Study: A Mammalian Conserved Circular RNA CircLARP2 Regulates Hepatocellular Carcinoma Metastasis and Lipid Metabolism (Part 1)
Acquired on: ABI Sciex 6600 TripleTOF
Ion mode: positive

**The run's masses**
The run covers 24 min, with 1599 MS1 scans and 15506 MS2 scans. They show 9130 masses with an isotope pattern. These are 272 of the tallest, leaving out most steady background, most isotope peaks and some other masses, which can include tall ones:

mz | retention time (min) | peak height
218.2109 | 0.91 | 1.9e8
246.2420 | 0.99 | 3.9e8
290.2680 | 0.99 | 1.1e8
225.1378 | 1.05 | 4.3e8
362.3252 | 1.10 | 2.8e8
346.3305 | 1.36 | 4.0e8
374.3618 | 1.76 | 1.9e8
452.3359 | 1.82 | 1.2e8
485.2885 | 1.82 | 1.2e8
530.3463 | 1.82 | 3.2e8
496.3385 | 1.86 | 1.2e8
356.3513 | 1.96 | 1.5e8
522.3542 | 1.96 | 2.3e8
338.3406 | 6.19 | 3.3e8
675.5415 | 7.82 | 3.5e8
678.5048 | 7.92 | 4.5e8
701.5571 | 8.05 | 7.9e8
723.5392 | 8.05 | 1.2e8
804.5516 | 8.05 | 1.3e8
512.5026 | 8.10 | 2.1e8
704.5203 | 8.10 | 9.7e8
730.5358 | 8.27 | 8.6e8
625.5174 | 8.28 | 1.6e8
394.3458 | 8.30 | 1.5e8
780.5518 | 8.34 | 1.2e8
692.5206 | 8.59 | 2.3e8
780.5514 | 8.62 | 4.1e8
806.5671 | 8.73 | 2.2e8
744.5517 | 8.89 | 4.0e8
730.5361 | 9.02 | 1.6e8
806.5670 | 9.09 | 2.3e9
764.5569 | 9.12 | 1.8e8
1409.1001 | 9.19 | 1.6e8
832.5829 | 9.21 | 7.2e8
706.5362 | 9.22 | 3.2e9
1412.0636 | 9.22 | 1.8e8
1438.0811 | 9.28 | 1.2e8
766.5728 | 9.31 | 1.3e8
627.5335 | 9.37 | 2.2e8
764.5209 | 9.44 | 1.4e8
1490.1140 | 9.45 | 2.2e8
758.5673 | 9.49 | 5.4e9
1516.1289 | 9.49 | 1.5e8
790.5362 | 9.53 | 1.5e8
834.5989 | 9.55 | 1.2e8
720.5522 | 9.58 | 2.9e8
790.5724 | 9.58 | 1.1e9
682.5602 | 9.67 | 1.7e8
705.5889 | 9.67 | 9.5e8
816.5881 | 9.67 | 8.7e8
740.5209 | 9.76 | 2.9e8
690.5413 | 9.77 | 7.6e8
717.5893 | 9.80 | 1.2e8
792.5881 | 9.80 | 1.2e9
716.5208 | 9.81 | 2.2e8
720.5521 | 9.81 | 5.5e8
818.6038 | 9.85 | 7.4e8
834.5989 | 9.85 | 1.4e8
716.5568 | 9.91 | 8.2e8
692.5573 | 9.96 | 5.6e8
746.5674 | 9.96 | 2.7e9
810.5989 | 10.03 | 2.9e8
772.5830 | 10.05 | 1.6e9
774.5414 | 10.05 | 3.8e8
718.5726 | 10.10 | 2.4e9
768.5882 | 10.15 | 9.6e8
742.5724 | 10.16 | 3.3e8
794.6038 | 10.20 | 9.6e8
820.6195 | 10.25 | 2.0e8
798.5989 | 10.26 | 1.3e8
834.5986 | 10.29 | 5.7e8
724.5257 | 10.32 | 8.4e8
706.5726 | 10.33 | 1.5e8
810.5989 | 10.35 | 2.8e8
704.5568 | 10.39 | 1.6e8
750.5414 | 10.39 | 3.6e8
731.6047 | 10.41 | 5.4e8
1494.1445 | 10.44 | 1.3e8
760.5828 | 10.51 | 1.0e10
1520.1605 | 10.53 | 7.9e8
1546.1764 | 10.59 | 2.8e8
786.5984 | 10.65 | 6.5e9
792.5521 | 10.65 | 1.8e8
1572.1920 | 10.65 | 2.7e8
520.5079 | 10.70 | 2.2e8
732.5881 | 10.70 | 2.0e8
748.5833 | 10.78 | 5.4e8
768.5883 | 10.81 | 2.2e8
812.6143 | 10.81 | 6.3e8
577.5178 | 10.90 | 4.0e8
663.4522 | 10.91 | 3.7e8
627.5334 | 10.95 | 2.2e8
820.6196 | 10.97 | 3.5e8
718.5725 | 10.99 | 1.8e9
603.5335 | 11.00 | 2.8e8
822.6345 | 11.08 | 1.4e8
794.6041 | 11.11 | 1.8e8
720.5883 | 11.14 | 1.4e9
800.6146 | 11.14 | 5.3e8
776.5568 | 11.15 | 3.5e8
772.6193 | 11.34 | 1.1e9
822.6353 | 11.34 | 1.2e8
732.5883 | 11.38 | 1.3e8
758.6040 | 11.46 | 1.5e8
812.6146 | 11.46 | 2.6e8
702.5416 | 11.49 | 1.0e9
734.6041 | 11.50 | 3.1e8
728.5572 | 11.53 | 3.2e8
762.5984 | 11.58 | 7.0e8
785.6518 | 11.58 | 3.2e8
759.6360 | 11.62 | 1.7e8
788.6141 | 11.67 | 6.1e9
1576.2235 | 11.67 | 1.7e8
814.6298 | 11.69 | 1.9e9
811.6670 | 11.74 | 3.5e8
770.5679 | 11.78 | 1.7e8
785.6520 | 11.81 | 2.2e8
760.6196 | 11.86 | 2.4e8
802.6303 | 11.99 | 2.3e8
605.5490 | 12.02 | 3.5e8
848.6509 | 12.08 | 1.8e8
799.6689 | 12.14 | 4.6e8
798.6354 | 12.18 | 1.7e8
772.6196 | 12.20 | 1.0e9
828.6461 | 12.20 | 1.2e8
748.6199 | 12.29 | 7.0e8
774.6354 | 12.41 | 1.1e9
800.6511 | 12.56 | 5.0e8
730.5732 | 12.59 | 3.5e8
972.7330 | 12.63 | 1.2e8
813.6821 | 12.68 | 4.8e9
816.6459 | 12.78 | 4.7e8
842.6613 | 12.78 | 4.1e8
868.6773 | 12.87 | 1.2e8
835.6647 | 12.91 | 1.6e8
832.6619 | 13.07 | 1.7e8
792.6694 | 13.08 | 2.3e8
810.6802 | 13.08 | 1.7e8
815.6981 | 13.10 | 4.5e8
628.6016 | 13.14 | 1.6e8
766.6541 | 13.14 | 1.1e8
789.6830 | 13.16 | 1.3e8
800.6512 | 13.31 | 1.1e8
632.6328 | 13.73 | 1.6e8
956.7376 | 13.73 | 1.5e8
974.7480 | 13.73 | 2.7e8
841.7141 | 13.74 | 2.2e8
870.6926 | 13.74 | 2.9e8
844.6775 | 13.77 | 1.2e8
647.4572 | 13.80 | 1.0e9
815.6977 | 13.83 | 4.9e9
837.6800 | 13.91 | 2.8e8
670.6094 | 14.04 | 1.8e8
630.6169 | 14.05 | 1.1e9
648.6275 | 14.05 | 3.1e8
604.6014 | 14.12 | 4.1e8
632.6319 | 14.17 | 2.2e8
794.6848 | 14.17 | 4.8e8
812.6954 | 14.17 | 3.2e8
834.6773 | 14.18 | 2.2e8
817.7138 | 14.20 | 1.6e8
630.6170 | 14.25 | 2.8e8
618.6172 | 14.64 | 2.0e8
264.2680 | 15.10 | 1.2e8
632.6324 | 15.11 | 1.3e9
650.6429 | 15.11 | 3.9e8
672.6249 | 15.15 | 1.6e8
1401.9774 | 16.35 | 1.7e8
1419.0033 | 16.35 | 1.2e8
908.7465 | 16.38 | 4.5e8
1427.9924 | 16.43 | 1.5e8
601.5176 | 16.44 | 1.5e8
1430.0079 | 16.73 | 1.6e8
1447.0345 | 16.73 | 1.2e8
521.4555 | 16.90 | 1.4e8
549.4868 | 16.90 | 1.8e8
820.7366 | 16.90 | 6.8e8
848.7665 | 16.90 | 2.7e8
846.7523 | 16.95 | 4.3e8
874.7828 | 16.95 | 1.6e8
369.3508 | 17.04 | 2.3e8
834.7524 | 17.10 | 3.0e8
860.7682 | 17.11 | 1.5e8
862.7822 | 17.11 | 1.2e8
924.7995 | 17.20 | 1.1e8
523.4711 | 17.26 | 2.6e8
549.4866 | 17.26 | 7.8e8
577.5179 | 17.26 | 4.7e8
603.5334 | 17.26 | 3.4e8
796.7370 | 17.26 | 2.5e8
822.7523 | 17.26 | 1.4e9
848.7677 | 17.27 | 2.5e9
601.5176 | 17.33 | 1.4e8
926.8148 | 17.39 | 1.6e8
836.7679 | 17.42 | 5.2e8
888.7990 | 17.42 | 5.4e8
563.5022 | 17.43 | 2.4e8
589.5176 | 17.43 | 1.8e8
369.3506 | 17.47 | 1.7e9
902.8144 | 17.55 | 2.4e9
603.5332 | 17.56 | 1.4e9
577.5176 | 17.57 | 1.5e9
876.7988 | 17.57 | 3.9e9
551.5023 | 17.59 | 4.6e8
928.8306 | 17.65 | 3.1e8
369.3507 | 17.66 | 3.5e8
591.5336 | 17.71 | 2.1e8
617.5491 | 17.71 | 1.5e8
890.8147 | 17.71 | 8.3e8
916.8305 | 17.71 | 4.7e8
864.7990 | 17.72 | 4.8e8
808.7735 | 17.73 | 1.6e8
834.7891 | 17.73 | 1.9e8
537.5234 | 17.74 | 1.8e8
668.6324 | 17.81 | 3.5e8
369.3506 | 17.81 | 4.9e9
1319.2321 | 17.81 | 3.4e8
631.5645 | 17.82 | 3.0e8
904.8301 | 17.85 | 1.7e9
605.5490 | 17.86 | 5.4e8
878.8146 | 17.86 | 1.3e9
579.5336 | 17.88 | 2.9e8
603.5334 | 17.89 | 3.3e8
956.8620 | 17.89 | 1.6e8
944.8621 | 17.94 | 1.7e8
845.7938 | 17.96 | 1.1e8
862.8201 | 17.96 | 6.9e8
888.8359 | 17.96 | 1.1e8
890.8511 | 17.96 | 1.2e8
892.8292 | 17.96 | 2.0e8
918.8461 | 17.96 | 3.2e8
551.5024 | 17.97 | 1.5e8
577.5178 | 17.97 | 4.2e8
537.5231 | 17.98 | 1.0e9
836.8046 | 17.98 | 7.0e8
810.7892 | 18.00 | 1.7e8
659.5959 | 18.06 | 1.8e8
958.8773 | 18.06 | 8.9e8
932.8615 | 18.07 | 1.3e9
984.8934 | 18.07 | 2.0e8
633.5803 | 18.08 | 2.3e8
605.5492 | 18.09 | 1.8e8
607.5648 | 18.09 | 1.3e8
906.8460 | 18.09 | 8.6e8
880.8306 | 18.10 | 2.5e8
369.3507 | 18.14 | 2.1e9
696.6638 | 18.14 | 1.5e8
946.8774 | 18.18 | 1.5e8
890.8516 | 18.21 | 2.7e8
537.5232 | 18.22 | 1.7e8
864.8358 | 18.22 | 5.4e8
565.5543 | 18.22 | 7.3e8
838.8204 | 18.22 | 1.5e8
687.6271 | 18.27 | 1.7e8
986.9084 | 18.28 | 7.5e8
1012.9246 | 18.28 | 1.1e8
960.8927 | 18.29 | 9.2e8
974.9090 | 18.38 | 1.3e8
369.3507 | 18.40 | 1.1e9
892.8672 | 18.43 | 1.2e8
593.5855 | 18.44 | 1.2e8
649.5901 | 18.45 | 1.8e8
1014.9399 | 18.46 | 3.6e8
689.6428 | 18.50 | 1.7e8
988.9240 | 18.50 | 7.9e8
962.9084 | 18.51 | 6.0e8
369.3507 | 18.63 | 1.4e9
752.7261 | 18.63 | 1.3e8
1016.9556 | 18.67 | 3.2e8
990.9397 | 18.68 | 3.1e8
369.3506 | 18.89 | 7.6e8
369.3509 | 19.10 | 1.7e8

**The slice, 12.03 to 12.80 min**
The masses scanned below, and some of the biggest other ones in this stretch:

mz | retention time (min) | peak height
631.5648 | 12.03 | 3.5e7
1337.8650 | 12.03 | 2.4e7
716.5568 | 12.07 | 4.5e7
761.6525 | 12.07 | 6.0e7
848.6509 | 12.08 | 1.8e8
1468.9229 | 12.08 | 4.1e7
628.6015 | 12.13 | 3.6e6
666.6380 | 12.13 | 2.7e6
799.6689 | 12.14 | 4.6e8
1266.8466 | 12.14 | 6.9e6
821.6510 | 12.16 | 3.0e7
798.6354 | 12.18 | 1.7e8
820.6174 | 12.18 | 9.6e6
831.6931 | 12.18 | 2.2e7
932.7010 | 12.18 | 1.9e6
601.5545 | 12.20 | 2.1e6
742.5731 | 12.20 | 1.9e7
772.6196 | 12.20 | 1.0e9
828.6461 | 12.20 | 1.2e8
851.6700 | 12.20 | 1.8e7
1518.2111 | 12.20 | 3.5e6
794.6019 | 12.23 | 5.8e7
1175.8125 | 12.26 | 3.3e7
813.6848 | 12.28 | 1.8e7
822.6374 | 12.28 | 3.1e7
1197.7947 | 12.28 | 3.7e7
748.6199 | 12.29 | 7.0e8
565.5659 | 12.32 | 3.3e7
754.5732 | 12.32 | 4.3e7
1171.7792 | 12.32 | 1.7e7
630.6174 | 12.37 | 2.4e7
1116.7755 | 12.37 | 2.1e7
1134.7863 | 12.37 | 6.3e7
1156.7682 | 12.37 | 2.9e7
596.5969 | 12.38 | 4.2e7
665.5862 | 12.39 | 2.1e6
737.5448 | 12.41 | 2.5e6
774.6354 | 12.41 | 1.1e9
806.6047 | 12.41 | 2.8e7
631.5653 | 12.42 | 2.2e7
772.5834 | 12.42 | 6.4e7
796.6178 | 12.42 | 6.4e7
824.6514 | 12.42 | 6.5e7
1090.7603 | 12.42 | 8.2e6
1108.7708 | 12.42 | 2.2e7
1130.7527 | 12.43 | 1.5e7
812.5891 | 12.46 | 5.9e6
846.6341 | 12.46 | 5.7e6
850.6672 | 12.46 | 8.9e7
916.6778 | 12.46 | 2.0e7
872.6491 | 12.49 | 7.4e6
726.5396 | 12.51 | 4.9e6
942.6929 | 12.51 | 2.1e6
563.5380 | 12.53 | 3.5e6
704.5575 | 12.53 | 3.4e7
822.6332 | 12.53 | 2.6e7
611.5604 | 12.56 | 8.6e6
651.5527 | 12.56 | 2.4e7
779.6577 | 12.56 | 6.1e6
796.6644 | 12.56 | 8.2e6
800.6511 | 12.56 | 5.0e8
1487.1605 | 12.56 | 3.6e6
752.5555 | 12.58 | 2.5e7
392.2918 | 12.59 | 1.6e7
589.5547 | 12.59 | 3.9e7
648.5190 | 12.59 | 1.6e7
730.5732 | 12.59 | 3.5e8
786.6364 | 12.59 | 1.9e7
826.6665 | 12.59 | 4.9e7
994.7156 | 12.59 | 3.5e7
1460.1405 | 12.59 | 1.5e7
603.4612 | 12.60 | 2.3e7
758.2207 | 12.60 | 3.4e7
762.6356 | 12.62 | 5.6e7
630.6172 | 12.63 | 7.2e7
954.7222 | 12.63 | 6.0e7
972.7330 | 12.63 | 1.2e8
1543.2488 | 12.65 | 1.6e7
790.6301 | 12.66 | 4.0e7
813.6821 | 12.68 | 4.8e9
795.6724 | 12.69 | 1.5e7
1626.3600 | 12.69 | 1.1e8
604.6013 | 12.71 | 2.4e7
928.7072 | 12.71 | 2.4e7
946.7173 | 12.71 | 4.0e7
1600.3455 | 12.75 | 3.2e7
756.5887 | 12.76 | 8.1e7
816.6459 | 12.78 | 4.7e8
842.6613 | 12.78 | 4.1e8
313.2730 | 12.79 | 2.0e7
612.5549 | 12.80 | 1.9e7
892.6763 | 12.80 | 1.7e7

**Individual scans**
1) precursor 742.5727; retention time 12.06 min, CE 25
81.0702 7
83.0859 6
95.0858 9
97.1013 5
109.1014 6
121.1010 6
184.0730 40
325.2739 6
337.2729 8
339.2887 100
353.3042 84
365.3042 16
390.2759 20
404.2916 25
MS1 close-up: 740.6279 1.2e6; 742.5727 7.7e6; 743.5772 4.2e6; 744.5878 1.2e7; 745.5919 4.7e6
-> Best ion formula, uncertain: C42H81NO7P+.

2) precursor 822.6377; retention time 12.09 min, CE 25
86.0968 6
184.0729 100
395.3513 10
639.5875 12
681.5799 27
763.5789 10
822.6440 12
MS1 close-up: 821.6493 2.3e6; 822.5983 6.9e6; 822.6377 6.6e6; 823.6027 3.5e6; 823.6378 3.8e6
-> Tentatively the lipid PC O-40:5 (C48H88NO7P, [M+H]+). Confidence 0.54. The spectrum may be mixed.

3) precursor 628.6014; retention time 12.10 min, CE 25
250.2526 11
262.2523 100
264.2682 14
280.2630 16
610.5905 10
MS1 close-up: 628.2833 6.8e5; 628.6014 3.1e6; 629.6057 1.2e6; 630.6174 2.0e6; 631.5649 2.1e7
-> The ion is C42H78NO2+. Confidence 1.00.

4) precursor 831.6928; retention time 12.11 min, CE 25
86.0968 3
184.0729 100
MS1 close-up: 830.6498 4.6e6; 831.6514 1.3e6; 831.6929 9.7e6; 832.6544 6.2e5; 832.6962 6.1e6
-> Best ion formula, uncertain: C47H96N2O7P+. Another ion of the same compound would help confirm this. Confidence 0.71.

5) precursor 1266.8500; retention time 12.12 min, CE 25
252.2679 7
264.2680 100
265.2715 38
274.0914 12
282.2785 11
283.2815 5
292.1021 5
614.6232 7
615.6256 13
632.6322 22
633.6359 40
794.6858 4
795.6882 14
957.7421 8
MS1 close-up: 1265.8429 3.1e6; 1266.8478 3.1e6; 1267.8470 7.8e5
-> Tentatively GM3 d18:1/24:0, CCCCCCCCCCCCCC=CC(O)C(COC1OC(CO)C(OC2OC(CO)C(O)C(OC3(C(=O)O)CC(O)C(NC(C)=O)C(C(O)C(O)CO)O3)C2O)C(O)C1O)NC(=O)CCCCCCCCCCCCCCCCCCCCCCC or a related isomer (C65H120N2O21, [M+H]+). The selected precursor is its M+1 isotope peak. Confidence 0.58.

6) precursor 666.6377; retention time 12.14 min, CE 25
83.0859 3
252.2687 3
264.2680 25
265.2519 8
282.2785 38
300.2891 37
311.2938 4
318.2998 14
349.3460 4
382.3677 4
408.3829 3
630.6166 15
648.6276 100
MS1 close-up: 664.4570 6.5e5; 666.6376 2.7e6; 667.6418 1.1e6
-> The ion is C42H84NO4+. Confidence 1.00.

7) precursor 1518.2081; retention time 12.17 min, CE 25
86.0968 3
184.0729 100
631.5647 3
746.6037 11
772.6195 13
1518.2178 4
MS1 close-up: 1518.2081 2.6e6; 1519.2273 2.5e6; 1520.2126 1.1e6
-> Likely the lipid PC O-34:0 (C42H86NO7P, [2M+Na]+). Another ion of the same compound would help confirm this. Confidence 0.75.

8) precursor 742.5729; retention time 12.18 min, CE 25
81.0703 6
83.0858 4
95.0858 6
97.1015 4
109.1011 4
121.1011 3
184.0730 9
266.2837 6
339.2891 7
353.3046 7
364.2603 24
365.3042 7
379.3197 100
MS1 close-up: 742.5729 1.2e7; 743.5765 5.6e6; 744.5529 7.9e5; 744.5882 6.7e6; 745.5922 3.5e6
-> Likely formula C42H80NO7P ([M+H]+, ion C42H81NO7P+). Confidence 0.94. Class: Glycerophospholipids.

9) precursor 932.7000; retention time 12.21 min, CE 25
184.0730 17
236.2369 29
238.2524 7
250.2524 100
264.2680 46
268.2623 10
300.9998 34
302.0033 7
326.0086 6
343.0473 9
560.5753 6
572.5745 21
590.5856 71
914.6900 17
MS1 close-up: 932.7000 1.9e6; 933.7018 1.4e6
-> Precursor loses H2O to 914.6900. Tentatively the lipid Hex2Cer 39:1;O2 (C51H97NO13, [M+H]+). Confidence 0.54.

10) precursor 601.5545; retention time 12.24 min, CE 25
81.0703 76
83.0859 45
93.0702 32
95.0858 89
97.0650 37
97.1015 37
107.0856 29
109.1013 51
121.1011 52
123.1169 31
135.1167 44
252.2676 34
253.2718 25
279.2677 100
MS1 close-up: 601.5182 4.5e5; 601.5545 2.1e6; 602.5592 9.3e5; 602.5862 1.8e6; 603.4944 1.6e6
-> Best ion formula, uncertain: C40H73O3+. Confidence 0.53.

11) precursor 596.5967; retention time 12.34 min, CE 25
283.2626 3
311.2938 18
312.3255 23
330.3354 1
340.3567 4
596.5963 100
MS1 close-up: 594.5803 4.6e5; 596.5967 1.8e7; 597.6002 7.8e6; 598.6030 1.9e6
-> The ion is C38H78NO3+. Confidence 1.00.

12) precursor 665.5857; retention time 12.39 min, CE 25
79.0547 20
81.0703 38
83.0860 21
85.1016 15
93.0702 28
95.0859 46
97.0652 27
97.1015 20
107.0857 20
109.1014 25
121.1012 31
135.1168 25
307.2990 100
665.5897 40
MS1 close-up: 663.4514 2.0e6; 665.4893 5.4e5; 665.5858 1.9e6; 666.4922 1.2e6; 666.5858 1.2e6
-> Formula only (level 4): C45H76O3, [M+H]+.

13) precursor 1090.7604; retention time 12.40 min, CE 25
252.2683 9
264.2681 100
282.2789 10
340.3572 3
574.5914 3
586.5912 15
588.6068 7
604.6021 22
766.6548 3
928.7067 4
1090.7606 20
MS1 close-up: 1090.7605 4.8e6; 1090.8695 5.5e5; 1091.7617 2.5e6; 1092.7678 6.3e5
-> Tentatively CCCCCCCCCCCCCC=CC(O)C(COC1OC(COC2OC(CO)C(OC3OC(CO)C(O)C(O)C3O)C(O)C2O)C(O)C(O)C1O)NC(=O)CCCCCCCCCCCCCCCCCCCCC or a related isomer (C58H109NO18, [M+H-H2O]+). Confidence 0.53.
Structure candidates for C58H109NO18 [M+H-H2O]+, most likely first:
5% CCCCCCCCCCCCCC=CC(O)C(COC1OC(CO)C(OC2OC(CO)C(OC3OC(CO)C(O)C(O)C3O)C(O)C2O)C(O)C1O)NC(=O)CCCCCCCCCCCCCCCCCCCCC
5% CCCCCCCCCCCCCC=CC(O)C(COC1OC(COC2OC(CO)C(OC3OC(CO)C(O)C(O)C3O)C(O)C2O)C(O)C(O)C1O)NC(=O)CCCCCCCCCCCCCCCCCCCCC
90% something else

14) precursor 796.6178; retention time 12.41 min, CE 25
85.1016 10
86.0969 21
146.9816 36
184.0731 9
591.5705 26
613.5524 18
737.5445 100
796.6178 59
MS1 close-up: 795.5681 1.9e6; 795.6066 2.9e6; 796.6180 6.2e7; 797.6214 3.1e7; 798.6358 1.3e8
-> Best ion formula, uncertain: C44H88NNaO7P+. Confidence 0.76. Class: Glycerophospholipids.

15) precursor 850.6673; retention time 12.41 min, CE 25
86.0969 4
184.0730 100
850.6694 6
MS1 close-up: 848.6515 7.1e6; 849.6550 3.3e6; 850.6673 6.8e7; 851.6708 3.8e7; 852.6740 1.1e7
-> Likely the lipid PC O-42:5 (C50H92NO7P, [M+H]+). Confidence 0.89.

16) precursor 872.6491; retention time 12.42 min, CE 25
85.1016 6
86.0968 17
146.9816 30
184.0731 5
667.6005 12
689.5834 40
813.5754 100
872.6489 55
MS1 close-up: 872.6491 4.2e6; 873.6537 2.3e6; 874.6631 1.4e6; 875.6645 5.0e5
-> Elutes with scan 15, and the two masses fit one molecule, C50H92NO7P, as [M+H]+ there and [M+Na]+ here. The ion is then C50H92NNaO7P+.

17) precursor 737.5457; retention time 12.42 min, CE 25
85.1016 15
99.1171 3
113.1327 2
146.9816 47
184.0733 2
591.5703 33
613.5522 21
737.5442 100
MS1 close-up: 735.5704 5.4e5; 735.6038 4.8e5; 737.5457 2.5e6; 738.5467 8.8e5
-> Comes out with scan 14, which has this ion among its fragments, so it may be a piece broken off in the ion source. Going by this scan only: Best ion formula, uncertain: C43H78O7P+. Another ion of the same compound would help confirm this.

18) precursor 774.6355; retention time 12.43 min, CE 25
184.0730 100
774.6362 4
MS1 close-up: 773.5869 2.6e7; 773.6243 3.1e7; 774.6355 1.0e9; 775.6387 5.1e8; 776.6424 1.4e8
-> Elutes with scan 14, and the two masses fit one molecule, C44H88NO7P, as [M+Na]+ there and [M+H]+ here. [M+H]+ of PC O-36:1, C44H88NO7P. Confidence 0.99.

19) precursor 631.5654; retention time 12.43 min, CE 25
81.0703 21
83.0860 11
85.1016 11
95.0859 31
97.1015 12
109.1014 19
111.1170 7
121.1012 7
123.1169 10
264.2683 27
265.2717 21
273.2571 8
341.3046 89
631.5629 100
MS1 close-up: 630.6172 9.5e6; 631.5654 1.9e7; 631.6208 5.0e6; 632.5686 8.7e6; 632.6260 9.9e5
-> Likely formula C41H76O5 ([M+H-H2O]+, ion C41H75O4+). Confidence 0.85. Class: Glycerolipids. A better scan would help confirm this.

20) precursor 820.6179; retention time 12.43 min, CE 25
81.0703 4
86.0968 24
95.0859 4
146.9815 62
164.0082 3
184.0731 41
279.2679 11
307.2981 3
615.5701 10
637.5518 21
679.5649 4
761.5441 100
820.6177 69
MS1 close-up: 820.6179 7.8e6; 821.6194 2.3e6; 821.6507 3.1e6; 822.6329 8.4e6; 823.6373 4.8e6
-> Likely the lipid PC O-38:3 (C46H88NO7P, [M+Na]+). Another ion of the same compound would help confirm this. Confidence 0.89.

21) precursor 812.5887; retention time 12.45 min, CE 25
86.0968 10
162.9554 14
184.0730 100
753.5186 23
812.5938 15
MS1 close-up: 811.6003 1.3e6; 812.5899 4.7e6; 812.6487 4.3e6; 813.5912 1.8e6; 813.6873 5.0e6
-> Elutes with scan 18, and the two masses fit one molecule, C44H88NO7P, as [M+H]+ there and [M+K]+ here. Precursor loses C3H9N to 753.5186. Tentatively the lipid PC O-36:1 (C44H88NO7P, [M+K]+). Another ion of the same compound would help confirm this. Confidence 0.57.

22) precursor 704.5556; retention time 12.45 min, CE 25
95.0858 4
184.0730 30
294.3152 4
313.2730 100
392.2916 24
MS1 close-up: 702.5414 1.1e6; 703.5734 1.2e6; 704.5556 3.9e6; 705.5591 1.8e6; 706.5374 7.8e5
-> [M+H]+ of PE O-34:1, C39H78NO7P; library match, given at the level the spectrum supports. Sum composition; the individual chains are not resolved.

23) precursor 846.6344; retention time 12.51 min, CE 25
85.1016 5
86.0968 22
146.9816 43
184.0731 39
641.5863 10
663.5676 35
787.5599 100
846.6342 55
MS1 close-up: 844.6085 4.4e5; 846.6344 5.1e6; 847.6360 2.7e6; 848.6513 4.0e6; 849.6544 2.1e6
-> Likely the lipid PC O-40:4 (C48H90NO7P, [M+Na]+). Another ion of the same compound would help confirm this. Confidence 0.83.

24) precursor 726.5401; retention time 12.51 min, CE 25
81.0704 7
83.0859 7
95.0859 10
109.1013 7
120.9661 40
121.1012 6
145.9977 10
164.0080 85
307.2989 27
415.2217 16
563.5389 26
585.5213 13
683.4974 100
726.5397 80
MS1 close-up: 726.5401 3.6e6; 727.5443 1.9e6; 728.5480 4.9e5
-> Comes out with scan 22, and together they fit one molecule, C39H78NO7P, as [M+H]+ there and [M+Na]+ here. The ion is then C39H78NNaO7P+.

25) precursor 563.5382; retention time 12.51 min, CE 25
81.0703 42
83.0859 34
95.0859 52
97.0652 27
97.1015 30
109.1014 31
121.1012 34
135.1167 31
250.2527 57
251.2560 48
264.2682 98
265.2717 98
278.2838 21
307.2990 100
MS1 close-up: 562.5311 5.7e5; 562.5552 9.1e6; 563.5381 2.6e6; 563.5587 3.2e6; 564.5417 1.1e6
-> Best ion formula, uncertain: C37H71O3+. Another ion of the same compound would help confirm this. Confidence 0.73. The spectrum may be mixed.

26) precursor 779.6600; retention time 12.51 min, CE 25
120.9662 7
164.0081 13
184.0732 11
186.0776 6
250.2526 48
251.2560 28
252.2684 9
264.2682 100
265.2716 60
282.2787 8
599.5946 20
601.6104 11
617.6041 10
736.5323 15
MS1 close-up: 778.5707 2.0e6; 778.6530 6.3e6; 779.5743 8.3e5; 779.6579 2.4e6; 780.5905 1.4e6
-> [M+H-H2O]+ of HexCer 41:2;O2, C47H89NO8. The selected precursor is its M+1 isotope peak. Confidence 0.90.

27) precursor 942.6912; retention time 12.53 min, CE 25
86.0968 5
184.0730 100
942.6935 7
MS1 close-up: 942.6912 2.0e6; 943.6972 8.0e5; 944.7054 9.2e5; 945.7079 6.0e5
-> Likely the lipid PC 48:8 (C56H96NO8P, [M+H]+). Confidence 0.72.

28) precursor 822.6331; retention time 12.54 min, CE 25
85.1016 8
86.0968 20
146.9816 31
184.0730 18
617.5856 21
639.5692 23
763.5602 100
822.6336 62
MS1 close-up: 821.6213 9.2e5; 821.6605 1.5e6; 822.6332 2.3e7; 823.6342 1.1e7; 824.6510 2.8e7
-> Precursor loses C3H9N to 763.5602. Tentatively the lipid PC O-38:2 (C46H90NO7P, [M+Na]+). Confidence 0.63.

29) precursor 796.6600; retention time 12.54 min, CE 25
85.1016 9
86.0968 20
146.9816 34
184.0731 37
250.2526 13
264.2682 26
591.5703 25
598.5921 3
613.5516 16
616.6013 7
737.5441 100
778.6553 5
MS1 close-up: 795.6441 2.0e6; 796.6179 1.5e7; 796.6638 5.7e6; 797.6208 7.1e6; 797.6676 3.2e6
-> Low-mass fragments fit 86.0968 C5H12N+, 85.1016 C6H13+. Formula: undetermined. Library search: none. The spectrum may be mixed.

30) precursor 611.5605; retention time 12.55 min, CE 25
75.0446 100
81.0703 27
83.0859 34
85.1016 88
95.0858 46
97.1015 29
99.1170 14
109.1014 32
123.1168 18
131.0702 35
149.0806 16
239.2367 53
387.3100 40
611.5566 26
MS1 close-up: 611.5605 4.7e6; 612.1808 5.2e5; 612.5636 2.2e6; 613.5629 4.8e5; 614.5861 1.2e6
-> Best ion formula, uncertain: C38H75O5+.

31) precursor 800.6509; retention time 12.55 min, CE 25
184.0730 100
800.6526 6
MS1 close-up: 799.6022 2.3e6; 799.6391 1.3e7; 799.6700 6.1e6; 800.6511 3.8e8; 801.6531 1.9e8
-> Likely the lipid PC O-38:2 (C46H90NO7P, [M+H]+). Confidence 0.89.

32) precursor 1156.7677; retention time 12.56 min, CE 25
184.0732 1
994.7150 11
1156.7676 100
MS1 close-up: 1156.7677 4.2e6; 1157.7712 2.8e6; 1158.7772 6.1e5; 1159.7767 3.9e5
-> Likely formula C60H111NO18 ([M+Na]+, ion C60H111NNaO18+). Confidence 0.72.
Structure candidates for C60H111NO18 [M+Na]+, most likely first:
7% CCCCCCCCC=CCCCCCCCCCCCCCC(=O)NC(COC1OC(CO)C(OC2OC(CO)C(OC3OC(CO)C(O)C(O)C3O)C(O)C2O)C(O)C1O)C(O)C=CCCCCCCCCCCCCC
6% iGb3Cer d18:1/24:1, CCCCCCCCC=CCCCCCCCCCCCCCC(=O)NC(COC1OC(CO)C(OC2OC(CO)C(O)C(OC3OC(CO)C(O)C(O)C3O)C2O)C(O)C1O)C(O)C=CCCCCCCCCCCCCC
87% something else

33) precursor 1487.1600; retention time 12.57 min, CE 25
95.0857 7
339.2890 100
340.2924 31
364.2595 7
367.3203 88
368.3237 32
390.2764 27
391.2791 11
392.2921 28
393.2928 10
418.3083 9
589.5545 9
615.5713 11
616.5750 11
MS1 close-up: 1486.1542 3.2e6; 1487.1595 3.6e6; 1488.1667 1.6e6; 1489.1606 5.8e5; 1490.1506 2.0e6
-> Low-mass fragments fit 95.0857 C7H11+. Formula: undetermined. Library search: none.

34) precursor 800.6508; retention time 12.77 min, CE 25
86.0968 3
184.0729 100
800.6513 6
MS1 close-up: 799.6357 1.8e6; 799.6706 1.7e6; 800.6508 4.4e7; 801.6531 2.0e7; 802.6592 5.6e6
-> Likely the lipid PC O-38:2 (C46H90NO7P, [M+H]+). Confidence 0.89.

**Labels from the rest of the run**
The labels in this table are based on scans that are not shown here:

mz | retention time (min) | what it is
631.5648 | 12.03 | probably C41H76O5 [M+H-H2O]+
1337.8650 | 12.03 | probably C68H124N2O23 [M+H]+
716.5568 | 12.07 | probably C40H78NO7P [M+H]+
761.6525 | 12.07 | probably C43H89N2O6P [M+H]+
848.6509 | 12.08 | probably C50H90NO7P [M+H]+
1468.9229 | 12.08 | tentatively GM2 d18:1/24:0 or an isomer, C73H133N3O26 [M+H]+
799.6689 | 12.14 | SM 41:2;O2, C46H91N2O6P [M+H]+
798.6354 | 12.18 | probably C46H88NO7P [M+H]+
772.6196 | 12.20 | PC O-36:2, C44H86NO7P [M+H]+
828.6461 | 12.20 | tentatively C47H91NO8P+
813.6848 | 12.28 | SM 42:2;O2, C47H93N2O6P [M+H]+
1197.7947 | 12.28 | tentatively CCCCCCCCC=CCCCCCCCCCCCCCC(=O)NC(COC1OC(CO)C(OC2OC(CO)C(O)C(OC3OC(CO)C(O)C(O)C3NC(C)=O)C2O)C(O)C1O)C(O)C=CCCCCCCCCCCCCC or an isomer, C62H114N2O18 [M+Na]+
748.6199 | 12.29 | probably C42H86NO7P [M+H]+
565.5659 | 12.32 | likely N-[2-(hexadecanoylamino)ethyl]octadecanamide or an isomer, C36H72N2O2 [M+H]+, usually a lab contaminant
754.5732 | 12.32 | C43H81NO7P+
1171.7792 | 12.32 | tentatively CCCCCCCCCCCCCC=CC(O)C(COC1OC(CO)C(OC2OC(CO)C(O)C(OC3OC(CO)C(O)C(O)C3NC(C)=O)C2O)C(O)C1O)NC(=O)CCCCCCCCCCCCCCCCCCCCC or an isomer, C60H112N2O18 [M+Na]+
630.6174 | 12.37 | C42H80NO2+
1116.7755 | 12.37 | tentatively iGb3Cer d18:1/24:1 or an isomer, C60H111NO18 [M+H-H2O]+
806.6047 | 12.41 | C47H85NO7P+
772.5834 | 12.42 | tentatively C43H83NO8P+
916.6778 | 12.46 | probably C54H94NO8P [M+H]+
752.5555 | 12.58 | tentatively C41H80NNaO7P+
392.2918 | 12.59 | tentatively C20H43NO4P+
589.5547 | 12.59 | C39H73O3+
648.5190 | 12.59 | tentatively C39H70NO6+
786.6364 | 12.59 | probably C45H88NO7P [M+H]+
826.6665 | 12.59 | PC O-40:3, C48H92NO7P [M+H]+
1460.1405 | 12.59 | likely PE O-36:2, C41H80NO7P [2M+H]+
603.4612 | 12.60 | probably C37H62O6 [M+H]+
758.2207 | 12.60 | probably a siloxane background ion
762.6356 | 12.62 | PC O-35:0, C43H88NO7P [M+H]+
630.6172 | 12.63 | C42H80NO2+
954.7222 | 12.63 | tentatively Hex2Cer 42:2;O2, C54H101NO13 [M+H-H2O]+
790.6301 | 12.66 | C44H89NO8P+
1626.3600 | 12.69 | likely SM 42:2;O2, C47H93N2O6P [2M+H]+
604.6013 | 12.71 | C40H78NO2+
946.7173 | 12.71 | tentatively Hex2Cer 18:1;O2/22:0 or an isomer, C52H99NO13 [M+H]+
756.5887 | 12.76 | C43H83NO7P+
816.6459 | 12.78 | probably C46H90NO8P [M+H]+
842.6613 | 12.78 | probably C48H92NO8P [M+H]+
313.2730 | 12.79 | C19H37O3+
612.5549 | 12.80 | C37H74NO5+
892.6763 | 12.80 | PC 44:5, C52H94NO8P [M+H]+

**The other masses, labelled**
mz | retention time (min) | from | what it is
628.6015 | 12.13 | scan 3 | C42H78NO2+
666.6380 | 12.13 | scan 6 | C42H84NO4+
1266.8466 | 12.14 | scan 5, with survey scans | probably an isotope peak of 1265.8436
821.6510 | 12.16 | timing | probably [M+Na]+ of the molecule that gives 799.6689 (SM 41:2;O2)
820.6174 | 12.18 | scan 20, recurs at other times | likely PC O-38:3, C46H88NO7P [M+Na]+ (perhaps background, or a peak's tail)
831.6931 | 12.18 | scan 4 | tentatively C47H96N2O7P+
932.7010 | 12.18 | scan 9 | tentatively Hex2Cer 39:1;O2, C51H97NO13 [M+H]+
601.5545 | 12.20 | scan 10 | tentatively C40H73O3+
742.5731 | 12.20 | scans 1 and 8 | probably C42H80NO7P [M+H]+
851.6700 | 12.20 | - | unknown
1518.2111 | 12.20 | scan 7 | likely PC O-34:0, C42H86NO7P [2M+Na]+
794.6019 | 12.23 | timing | probably [M+Na]+ of the molecule that gives 772.6196 (PC O-36:2)
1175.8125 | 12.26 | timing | probably [M+H]+ of the molecule that gives 1197.7947 (C62H114N2O18)
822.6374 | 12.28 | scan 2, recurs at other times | tentatively PC O-40:5, C48H88NO7P [M+H]+ (the spectrum may be mixed) (perhaps background, or a peak's tail)
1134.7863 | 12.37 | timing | probably [M+H]+ of the molecule that gives 1116.7755 (tentatively iGb3Cer d18:1/24:1 or an isomer)
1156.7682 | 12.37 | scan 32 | probably C60H111NO18 [M+Na]+
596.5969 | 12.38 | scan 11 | C38H78NO3+
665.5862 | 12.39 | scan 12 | probably C45H76O3 [M+H]+
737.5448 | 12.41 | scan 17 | tentatively C43H78O7P+
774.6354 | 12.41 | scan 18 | PC O-36:1, C44H88NO7P [M+H]+
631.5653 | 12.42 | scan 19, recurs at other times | probably C41H76O5 [M+H-H2O]+ (perhaps background, or a peak's tail)
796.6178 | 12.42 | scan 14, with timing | probably [M+Na]+ of the molecule that gives 774.6354 (PC O-36:1)
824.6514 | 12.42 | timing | probably [M+H]+ of the molecule that gives 846.6341 (likely PC O-40:4)
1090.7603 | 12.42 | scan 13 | tentatively CCCCCCCCCCCCCC=CC(O)C(COC1OC(COC2OC(CO)C(OC3OC(CO)C(O)C(O)C3O)C(O)C2O)C(O)C(O)C1O)NC(=O)CCCCCCCCCCCCCCCCCCCCC or an isomer, C58H109NO18 [M+H-H2O]+
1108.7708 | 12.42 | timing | probably [M+H]+ of the molecule that gives 1090.7603 (C58H109NO18)
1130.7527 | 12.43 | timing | probably [M+Na]+ of the molecule that gives 1090.7603 (C58H109NO18)
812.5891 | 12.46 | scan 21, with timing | probably [M+K]+ of the molecule that gives 774.6354 (PC O-36:1)
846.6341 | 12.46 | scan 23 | likely PC O-40:4, C48H90NO7P [M+Na]+
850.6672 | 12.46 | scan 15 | likely PC O-42:5, C50H92NO7P [M+H]+
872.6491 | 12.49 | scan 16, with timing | probably [M+Na]+ of the molecule that gives 850.6672 (likely PC O-42:5)
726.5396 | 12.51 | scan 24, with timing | probably [M+Na]+ of the molecule that gives 704.5575 (putatively PE O-34:1)
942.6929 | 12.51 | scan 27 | likely PC 48:8, C56H96NO8P [M+H]+
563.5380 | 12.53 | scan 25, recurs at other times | tentatively C37H71O3+ (the spectrum may be mixed) (perhaps background, or a peak's tail)
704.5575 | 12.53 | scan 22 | putatively PE O-34:1, C39H78NO7P [M+H]+
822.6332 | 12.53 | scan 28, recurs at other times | tentatively PC O-38:2, C46H90NO7P [M+Na]+ (perhaps background, or a peak's tail)
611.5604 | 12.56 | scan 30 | tentatively C38H75O5+
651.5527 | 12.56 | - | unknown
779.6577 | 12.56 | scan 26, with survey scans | probably an isotope peak of 778.6538
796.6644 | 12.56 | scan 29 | unknown
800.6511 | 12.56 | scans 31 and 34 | likely PC O-38:2, C46H90NO7P [M+H]+
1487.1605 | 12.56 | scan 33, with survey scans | probably an isotope peak of 1486.1560
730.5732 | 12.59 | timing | probably [M+H]+ of the molecule that gives 1460.1405 (likely PE O-36:2)
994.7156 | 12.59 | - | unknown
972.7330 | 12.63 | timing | probably [M+H]+ of the molecule that gives 954.7222 (tentatively Hex2Cer 42:2;O2)
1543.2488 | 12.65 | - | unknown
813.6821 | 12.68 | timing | probably [M+H]+ of the molecule that gives 1626.3600 (likely SM 42:2;O2)
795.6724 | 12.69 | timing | probably [M+H-H2O]+ of the molecule that gives 1626.3600 (likely SM 42:2;O2)
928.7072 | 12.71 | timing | probably [M+H-H2O]+ of the molecule that gives 946.7173 (tentatively Hex2Cer 18:1;O2/22:0 or an isomer)
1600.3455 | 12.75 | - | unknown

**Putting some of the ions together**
- At 12.14 min, 2 masses probably come from one molecule, SM 41:2;O2 (C46H91N2O6P): 799.6689 [M+H]+ and 821.6510 [M+Na]+.
- At 12.20 min, 2 masses probably come from one molecule, PC O-36:2 (C44H86NO7P): 772.6196 [M+H]+ and 794.6019 [M+Na]+.
- At 12.28 min, 2 masses probably come from one molecule, tentatively CCCCCCCCC=CCCCCCCCCCCCCCC(=O)NC(COC1OC(CO)C(OC2OC(CO)C(O)C(OC3OC(CO)C(O)C(O)C3NC(C)=O)C2O)C(O)C1O)C(O)C=CCCCCCCCCCCCCC or an isomer (C62H114N2O18): 1197.7947 [M+Na]+ and 1175.8125 [M+H]+.
- At 12.37 min, 2 masses probably come from one molecule, tentatively iGb3Cer d18:1/24:1 or an isomer (C60H111NO18): 1116.7755 [M+H-H2O]+ and 1134.7863 [M+H]+.
- At 12.41 min, 3 masses probably come from one molecule, PC O-36:1 (C44H88NO7P): 774.6354 [M+H]+, 796.6178 [M+Na]+ and 812.5891 [M+K]+.
- At 12.42 min, 3 masses probably come from one molecule, tentatively CCCCCCCCCCCCCC=CC(O)C(COC1OC(COC2OC(CO)C(OC3OC(CO)C(O)C(O)C3O)C(O)C2O)C(O)C(O)C1O)NC(=O)CCCCCCCCCCCCCCCCCCCCC or an isomer (C58H109NO18): 1090.7603 [M+H-H2O]+, 1108.7708 [M+H]+ and 1130.7527 [M+Na]+.
- At 12.46 min, 2 masses probably come from one molecule, likely PC O-42:5 (C50H92NO7P): 850.6672 [M+H]+ and 872.6491 [M+Na]+.
- At 12.46 min, 2 masses probably come from one molecule, likely PC O-40:4 (C48H90NO7P): 846.6341 [M+Na]+ and 824.6514 [M+H]+.
- At 12.53 min, 2 masses probably come from one molecule, putatively PE O-34:1 (C39H78NO7P): 704.5575 [M+H]+ and 726.5396 [M+Na]+.
- At 12.59 min, 2 masses probably come from one molecule, likely PE O-36:2 (C41H80NO7P): 1460.1405 [2M+H]+ and 730.5732 [M+H]+.
- At 12.63 min, 2 masses probably come from one molecule, tentatively Hex2Cer 42:2;O2 (C54H101NO13): 954.7222 [M+H-H2O]+ and 972.7330 [M+H]+.
- At 12.69 min, 3 masses probably come from one molecule, likely SM 42:2;O2 (C47H93N2O6P): 1626.3600 [2M+H]+, 813.6821 [M+H]+ and 795.6724 [M+H-H2O]+.
- At 12.71 min, 2 masses probably come from one molecule, tentatively Hex2Cer 18:1;O2/22:0 or an isomer (C52H99NO13): 946.7173 [M+H]+ and 928.7072 [M+H-H2O]+.